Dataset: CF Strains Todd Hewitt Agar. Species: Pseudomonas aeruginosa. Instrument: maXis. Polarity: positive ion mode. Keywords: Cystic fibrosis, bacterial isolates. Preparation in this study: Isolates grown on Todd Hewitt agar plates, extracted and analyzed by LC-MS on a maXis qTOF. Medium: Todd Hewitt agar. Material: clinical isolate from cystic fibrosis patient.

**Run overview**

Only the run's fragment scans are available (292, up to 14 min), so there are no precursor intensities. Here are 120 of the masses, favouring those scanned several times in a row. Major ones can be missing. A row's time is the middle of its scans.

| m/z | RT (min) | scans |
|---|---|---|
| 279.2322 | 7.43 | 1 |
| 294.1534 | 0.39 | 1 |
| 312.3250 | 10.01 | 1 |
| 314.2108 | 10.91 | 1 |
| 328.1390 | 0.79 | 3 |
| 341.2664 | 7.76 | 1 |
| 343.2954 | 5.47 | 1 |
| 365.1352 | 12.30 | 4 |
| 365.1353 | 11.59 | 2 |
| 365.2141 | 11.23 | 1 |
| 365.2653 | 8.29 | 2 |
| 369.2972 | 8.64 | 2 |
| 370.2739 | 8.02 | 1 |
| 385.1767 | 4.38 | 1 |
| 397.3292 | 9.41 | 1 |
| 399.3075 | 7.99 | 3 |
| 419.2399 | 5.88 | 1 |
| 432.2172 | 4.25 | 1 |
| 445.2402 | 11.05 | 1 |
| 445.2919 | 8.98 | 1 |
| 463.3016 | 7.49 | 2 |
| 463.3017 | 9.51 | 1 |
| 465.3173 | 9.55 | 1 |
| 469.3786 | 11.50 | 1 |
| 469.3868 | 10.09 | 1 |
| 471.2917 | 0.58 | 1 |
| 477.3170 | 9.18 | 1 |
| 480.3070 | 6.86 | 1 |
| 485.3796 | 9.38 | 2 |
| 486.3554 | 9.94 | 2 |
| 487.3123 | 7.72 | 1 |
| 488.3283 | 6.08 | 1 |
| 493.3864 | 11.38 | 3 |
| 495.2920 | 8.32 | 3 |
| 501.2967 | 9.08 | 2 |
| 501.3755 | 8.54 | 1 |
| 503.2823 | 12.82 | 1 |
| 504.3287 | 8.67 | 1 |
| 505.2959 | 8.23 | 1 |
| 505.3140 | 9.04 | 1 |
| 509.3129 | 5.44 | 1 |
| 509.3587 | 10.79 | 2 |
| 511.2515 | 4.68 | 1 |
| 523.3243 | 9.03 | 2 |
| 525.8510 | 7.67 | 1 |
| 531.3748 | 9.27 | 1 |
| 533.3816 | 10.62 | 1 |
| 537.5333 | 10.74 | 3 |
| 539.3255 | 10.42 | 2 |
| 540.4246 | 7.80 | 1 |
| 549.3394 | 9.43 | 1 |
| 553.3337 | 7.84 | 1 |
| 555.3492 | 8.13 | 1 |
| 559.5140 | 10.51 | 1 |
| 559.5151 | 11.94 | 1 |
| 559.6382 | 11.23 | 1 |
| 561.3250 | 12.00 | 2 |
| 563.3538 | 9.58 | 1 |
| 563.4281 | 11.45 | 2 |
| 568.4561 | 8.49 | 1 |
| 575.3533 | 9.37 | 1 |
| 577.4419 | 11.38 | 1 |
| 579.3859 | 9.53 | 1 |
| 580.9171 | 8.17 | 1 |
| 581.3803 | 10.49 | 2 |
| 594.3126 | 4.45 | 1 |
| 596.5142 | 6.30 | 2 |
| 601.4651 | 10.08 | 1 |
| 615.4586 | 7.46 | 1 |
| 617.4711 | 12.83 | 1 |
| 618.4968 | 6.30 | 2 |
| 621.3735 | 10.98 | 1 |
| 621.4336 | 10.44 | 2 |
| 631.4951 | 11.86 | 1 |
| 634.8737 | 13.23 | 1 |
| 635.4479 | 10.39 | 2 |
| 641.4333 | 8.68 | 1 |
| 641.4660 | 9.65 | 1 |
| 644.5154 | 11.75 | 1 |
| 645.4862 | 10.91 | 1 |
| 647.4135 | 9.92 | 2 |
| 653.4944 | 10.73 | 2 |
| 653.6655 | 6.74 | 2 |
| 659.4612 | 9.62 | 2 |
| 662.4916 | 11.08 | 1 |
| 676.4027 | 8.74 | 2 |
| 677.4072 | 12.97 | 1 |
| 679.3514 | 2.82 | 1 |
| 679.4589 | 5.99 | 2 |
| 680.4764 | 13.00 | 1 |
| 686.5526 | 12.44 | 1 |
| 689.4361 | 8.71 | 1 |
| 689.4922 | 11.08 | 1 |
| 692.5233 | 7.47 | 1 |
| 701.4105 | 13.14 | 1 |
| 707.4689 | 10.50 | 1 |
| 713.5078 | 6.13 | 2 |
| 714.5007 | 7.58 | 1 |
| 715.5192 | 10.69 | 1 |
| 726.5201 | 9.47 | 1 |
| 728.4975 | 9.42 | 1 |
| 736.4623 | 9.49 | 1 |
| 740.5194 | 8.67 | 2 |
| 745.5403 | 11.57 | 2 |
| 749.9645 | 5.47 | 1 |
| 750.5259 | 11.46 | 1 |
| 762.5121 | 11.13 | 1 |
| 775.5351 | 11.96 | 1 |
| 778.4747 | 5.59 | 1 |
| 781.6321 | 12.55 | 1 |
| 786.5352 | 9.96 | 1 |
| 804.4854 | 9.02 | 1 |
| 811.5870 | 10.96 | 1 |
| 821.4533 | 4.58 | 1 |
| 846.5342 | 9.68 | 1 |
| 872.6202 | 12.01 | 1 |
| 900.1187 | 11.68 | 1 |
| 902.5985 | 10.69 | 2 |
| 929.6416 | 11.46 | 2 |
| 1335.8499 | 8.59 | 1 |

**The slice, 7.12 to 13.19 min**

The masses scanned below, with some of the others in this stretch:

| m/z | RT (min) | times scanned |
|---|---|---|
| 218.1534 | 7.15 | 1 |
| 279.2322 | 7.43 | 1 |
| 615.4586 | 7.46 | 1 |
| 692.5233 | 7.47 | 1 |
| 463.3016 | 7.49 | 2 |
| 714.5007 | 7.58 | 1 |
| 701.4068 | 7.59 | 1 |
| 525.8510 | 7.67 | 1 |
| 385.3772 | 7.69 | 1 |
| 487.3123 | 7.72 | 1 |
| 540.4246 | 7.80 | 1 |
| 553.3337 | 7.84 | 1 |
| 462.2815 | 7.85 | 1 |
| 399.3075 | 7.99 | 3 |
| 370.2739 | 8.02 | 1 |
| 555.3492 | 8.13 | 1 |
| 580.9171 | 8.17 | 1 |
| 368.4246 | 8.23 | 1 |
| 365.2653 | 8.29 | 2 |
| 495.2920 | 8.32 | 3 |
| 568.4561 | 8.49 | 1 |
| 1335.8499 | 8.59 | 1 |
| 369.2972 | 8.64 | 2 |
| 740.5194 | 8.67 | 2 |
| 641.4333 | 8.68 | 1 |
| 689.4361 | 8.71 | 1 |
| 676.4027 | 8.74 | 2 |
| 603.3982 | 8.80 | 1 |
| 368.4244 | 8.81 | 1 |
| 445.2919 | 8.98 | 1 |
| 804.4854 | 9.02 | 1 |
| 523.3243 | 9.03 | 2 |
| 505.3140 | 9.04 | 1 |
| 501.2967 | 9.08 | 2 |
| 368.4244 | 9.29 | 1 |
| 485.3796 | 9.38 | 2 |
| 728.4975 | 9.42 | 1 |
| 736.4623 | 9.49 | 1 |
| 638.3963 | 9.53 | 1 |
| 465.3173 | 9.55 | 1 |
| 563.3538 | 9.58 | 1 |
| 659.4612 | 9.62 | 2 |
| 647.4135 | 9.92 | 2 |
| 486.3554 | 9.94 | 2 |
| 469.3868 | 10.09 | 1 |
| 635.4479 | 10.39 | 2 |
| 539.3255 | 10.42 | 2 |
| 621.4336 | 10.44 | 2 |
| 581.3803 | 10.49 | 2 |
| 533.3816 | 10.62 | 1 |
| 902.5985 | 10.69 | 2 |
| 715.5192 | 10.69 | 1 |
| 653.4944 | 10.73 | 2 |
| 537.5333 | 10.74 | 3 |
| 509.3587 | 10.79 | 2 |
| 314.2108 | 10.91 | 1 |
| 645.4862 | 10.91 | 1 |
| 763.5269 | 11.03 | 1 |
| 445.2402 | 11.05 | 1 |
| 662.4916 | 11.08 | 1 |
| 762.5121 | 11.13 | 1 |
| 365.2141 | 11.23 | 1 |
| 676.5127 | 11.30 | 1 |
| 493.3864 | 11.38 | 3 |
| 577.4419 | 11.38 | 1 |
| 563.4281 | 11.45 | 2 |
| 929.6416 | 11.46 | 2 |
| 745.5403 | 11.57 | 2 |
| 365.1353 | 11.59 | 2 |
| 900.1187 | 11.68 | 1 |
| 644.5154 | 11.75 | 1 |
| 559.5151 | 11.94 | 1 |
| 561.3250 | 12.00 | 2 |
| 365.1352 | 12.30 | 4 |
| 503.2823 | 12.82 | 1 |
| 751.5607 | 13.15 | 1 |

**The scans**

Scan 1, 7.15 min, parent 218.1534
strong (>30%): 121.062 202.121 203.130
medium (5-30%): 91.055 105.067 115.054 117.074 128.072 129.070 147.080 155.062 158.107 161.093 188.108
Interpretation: Best ion formula, uncertain: C14H20NO+. Estimated probability 0.89.
Peak formulas, by exact mass:
91.055: C7H7+
115.054: C9H7+
129.070: C10H9+
147.080: C10H11O+
188.108: C12H14NO+
202.121: C13H16NO+

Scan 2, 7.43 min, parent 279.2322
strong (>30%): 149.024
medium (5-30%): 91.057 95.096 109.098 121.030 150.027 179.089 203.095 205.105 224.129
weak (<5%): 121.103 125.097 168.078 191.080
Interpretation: Best ion formula, uncertain: C18H31O2+. Some main peaks are unassigned, so the spectrum may be mixed.

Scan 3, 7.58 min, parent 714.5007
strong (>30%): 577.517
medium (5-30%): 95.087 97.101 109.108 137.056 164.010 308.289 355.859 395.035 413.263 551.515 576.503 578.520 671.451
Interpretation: Probably PE 32:0, C37H74NO8P, as [M+Na]+. This ion alone may not settle the call. Estimated probability 0.77.
Peak formulas, by exact mass:
95.087: C7H11+
97.101: C7H13+
137.056: C6H10NaO2+
308.289: C18H39NNaO+
413.263: C19H42O7P+
577.517: C35H70NaO4+

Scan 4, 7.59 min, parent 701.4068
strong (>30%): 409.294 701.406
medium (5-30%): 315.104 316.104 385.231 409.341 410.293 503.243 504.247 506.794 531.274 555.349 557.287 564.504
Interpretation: Best ion formula, uncertain: C34H62NaO13+. Estimated probability 0.63.
Ranked candidates for C34H62O13 [M+Na]+:
CCCCCCCCCC(CC(=O)O)OC(=O)CC(CCCCCCC)OC1OC(C)C(O)C(OC2OC(C)C(O)C(O)C2O)C1O: 0.05
CCCCCCCCCC(CC(=O)O)OC(=O)CC(CCCCCCC)OC1OC(C)C(O)C(O)C1OC1OC(C)C(O)C(O)C1O: 0.05
CCCCCCCCCC(CC(=O)O)OC(=O)CC(CCCCCCC)OC1OC(C)C(O)C(O)C1(O)C1OC(C)C(O)C(O)C1O: 0.03
CCCCCCCC(CC(=O)OCC)OC(=O)CC(CCCCCCC)OC1OC(C)C(O)C(O)C1OC1OC(C)C(O)C(O)C1O (in silico): 0.03
not listed: 0.84
Peak formulas, by exact mass:
409.341: C27H46NaO+
531.274: C24H44NaO11+
555.349: C28H52NaO9+
557.287: C26H46NaO11+
701.406: C34H62NaO13+ (precursor)

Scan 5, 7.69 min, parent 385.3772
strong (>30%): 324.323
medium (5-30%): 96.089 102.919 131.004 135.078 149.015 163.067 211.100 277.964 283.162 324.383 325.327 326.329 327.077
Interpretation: Best ion formula, uncertain: C23H49N2O2+. This scan alone may not settle the call. Estimated probability 0.71.
Peak formulas, by exact mass:
324.323: C21H42NO+

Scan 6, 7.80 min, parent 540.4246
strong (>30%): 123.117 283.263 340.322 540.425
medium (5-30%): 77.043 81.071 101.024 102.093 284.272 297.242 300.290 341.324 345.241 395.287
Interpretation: Best ion formula, uncertain: C31H58NO6+. Estimated probability 0.79.
Peak formulas, by exact mass:
101.024: C4H5O3+
123.117: C9H15+
283.263: C18H35O2+
297.242: C18H33O3+
300.290: C18H38NO2+
340.322: C21H42NO2+
540.425: C31H58NO6+ (precursor)

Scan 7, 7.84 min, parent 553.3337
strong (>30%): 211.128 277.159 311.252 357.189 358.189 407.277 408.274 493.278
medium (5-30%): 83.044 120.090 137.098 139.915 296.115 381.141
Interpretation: Composition C28H50NaO9+; not identified further. This scan alone may not settle the call.

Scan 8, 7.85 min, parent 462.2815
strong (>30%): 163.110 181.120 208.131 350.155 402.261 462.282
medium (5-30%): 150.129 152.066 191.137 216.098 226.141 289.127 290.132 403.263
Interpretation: Mass differences fit C2H4O2 to 402.261. No confident formula. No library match.

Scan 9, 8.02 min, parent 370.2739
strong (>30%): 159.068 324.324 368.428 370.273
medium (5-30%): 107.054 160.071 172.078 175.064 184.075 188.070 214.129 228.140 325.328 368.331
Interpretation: Best ion formula, uncertain: C24H36NO2+.

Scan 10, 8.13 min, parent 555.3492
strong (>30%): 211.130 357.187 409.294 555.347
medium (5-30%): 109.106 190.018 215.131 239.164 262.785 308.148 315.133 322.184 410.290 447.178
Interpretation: Best ion formula, uncertain: C28H52NaO9+. This scan alone may not settle the call.

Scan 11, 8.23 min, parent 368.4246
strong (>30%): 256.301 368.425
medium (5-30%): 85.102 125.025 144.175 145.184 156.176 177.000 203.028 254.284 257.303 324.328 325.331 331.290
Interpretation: Likely formula C25H54N ([M]+, ion C25H54N+).

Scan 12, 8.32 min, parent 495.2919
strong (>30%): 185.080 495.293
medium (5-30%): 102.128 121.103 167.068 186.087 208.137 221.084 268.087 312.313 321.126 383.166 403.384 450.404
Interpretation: Low-mass fragments fit 102.128 C6H16N+. No confident formula. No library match.

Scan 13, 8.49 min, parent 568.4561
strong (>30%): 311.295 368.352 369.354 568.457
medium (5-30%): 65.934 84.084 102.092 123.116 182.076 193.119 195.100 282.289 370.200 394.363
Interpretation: Likely formula C33H61NO6 ([M+H]+, ion C33H62NO6+). This scan alone may not settle the call. Estimated probability 0.82.
Ranked candidates for C33H61NO6 [M+H]+:
CCCCCCCCCCCCCCCCCC(=O)OCCN1C(C)(C)CC(OC(=O)CCC(=O)O)CC1(C)C (in silico): 0.18
not listed: 0.82
Peak formulas, by exact mass:
102.092: C5H12NO+
123.116: C9H15+
195.100: C11H15O3+
311.295: C20H39O2+
368.352: C23H46NO2+
568.457: C33H62NO6+ (precursor)

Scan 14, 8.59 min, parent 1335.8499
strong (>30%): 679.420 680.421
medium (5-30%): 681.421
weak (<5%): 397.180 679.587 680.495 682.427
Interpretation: Best ion formula, uncertain: C78H120NaO16+. This ion alone may not settle the call. Some main peaks are unassigned, so the spectrum may be mixed.

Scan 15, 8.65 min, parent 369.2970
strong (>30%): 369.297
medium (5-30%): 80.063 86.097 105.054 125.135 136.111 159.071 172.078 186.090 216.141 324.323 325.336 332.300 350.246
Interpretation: Low-mass fragments fit 105.054 C4H9O3+, 86.097 C5H12N+. No confident formula. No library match.

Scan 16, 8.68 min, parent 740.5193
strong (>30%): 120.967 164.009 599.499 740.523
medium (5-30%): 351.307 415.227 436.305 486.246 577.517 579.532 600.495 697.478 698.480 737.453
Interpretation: Likely formula C39H76NO8P ([M+Na]+, ion C39H76NNaO8P+). Estimated probability 0.77.
Peak formulas, by exact mass:
164.009: C2H8NNaO4P+
599.499: C37H68NaO4+
697.478: C37H71NaO8P+
740.523: C39H76NNaO8P+ (precursor)

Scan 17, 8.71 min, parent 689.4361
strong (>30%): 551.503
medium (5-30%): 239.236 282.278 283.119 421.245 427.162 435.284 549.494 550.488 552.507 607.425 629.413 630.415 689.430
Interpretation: Mass differences fit C2H4O2 to 629.413. No confident formula. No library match.

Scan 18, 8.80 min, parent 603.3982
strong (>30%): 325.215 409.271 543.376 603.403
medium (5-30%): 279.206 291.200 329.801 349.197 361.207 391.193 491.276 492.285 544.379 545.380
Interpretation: Mass differences fit C2H4O2 to 543.376. No confident formula. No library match.

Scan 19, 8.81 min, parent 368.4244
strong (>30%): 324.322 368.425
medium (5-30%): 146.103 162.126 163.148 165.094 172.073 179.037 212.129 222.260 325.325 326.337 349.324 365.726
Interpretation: Best ion formula, uncertain: C25H54N+. This scan alone may not settle the call.

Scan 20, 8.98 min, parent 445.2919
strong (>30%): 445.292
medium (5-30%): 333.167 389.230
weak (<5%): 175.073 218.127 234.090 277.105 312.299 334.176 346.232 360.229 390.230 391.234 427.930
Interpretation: Best ion formula, uncertain: C25H42NaO5+. This ion alone may not settle the call. Estimated probability 0.74.
Peak formulas, by exact mass:
175.073: C9H12NaO2+
277.105: C13H18NaO5+
333.167: C17H26NaO5+
389.230: C21H34NaO5+
445.292: C25H42NaO5+ (precursor)

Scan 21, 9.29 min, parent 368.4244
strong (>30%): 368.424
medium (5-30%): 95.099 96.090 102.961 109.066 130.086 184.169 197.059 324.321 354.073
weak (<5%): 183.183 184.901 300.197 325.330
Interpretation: Best ion formula, uncertain: C25H54N+. This scan alone may not settle the call.

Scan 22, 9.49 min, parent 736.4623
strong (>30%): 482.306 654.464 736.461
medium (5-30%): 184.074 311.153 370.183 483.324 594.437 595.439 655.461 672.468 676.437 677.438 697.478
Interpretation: Mass differences fit C2H4O2 to 676.437, C2H8NO4P to 595.439. No confident formula. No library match.

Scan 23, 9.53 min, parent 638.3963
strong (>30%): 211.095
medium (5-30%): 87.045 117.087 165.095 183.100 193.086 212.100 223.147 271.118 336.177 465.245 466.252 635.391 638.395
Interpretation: Low-mass fragments fit 87.045 C4H7O2+. No confident formula. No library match.

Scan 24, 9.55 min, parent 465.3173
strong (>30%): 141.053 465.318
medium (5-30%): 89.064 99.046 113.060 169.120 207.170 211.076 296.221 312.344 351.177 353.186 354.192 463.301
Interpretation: Low-mass fragments fit 113.060 C6H9O2+. No confident formula. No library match.

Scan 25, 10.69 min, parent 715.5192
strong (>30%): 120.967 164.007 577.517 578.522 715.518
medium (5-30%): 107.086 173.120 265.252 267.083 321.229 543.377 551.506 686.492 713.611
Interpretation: Low-mass fragments fit 107.086 C8H11+. No confident formula. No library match.

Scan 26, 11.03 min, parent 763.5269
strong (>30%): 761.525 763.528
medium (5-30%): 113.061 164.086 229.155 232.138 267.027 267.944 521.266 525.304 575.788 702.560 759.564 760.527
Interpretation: No confident formula. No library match.

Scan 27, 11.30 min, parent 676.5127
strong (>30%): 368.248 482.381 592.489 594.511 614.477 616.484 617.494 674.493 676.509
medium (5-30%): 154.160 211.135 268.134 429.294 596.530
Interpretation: No confident formula. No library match.

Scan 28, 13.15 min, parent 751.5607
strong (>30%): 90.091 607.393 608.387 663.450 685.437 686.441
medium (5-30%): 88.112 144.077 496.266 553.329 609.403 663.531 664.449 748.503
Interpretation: Low-mass fragments fit 90.091 C4H12NO+, 88.112 C5H14N+. No confident formula. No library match.

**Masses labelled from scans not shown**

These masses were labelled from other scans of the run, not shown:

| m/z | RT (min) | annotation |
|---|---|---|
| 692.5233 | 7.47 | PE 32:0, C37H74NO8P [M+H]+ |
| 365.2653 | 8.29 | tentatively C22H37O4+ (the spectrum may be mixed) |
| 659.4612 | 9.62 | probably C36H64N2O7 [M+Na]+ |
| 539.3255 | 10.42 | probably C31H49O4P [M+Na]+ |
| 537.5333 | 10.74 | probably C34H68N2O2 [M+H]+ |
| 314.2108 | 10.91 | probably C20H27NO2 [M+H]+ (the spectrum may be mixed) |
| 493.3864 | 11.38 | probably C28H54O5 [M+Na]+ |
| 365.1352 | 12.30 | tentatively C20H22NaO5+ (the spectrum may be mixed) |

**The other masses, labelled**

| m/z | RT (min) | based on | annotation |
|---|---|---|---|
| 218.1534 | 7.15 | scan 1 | tentatively C14H20NO+ |
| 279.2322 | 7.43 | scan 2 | tentatively C18H31O2+ (the spectrum may be mixed) |
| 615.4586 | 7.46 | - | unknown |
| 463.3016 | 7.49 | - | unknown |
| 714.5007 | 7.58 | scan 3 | likely PE 32:0, C37H74NO8P [M+Na]+ |
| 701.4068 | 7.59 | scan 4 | tentatively C34H62NaO13+ |
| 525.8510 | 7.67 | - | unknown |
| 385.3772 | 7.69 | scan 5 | tentatively C23H49N2O2+ |
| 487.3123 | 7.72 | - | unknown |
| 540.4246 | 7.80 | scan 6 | tentatively C31H58NO6+ |
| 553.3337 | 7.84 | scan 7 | probably C28H50NaO9+ |
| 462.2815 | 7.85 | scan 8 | unknown |
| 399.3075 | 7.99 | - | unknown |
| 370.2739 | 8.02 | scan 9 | tentatively C24H36NO2+ |
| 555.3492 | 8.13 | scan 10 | tentatively C28H52NaO9+ |
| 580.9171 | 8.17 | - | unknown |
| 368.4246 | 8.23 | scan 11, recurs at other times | probably C25H54N [M]+ (perhaps background, or a peak's tail) |
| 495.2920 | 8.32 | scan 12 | unknown |
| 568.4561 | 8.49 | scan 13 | probably C33H61NO6 [M+H]+ |
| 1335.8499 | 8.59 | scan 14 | tentatively C78H120NaO16+ (the spectrum may be mixed) |
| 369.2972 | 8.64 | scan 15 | unknown |
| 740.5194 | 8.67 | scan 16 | probably C39H76NO8P [M+Na]+ |
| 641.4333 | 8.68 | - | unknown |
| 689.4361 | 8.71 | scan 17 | unknown |
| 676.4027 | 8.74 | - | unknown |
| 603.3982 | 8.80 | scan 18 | unknown |
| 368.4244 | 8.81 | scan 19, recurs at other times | tentatively C25H54N+ (perhaps background, or a peak's tail) |
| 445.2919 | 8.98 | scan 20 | tentatively C25H42NaO5+ |
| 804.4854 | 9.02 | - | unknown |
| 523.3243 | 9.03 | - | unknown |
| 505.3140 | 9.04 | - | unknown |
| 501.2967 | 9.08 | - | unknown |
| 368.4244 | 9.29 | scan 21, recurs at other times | tentatively C25H54N+ (perhaps background, or a peak's tail) |
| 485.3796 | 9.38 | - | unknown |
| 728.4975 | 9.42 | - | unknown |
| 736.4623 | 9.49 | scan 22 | unknown |
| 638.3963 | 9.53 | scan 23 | unknown |
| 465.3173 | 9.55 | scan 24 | unknown |
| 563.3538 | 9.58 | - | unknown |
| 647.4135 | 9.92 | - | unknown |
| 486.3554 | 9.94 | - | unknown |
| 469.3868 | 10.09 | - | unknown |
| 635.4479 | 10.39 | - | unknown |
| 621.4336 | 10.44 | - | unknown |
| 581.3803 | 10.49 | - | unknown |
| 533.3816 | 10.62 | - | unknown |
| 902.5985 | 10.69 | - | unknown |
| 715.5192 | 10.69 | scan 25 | unknown |
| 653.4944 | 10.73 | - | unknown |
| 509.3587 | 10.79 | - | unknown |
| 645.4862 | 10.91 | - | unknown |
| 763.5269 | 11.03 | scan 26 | unknown |
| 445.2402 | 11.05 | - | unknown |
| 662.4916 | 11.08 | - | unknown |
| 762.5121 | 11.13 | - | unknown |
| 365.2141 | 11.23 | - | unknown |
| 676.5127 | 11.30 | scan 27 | unknown |
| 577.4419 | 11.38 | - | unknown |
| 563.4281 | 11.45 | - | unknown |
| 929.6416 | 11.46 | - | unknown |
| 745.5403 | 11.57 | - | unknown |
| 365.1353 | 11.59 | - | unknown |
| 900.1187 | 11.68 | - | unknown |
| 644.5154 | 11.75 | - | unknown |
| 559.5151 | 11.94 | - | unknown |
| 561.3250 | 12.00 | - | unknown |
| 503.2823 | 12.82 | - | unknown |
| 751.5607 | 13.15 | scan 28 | unknown |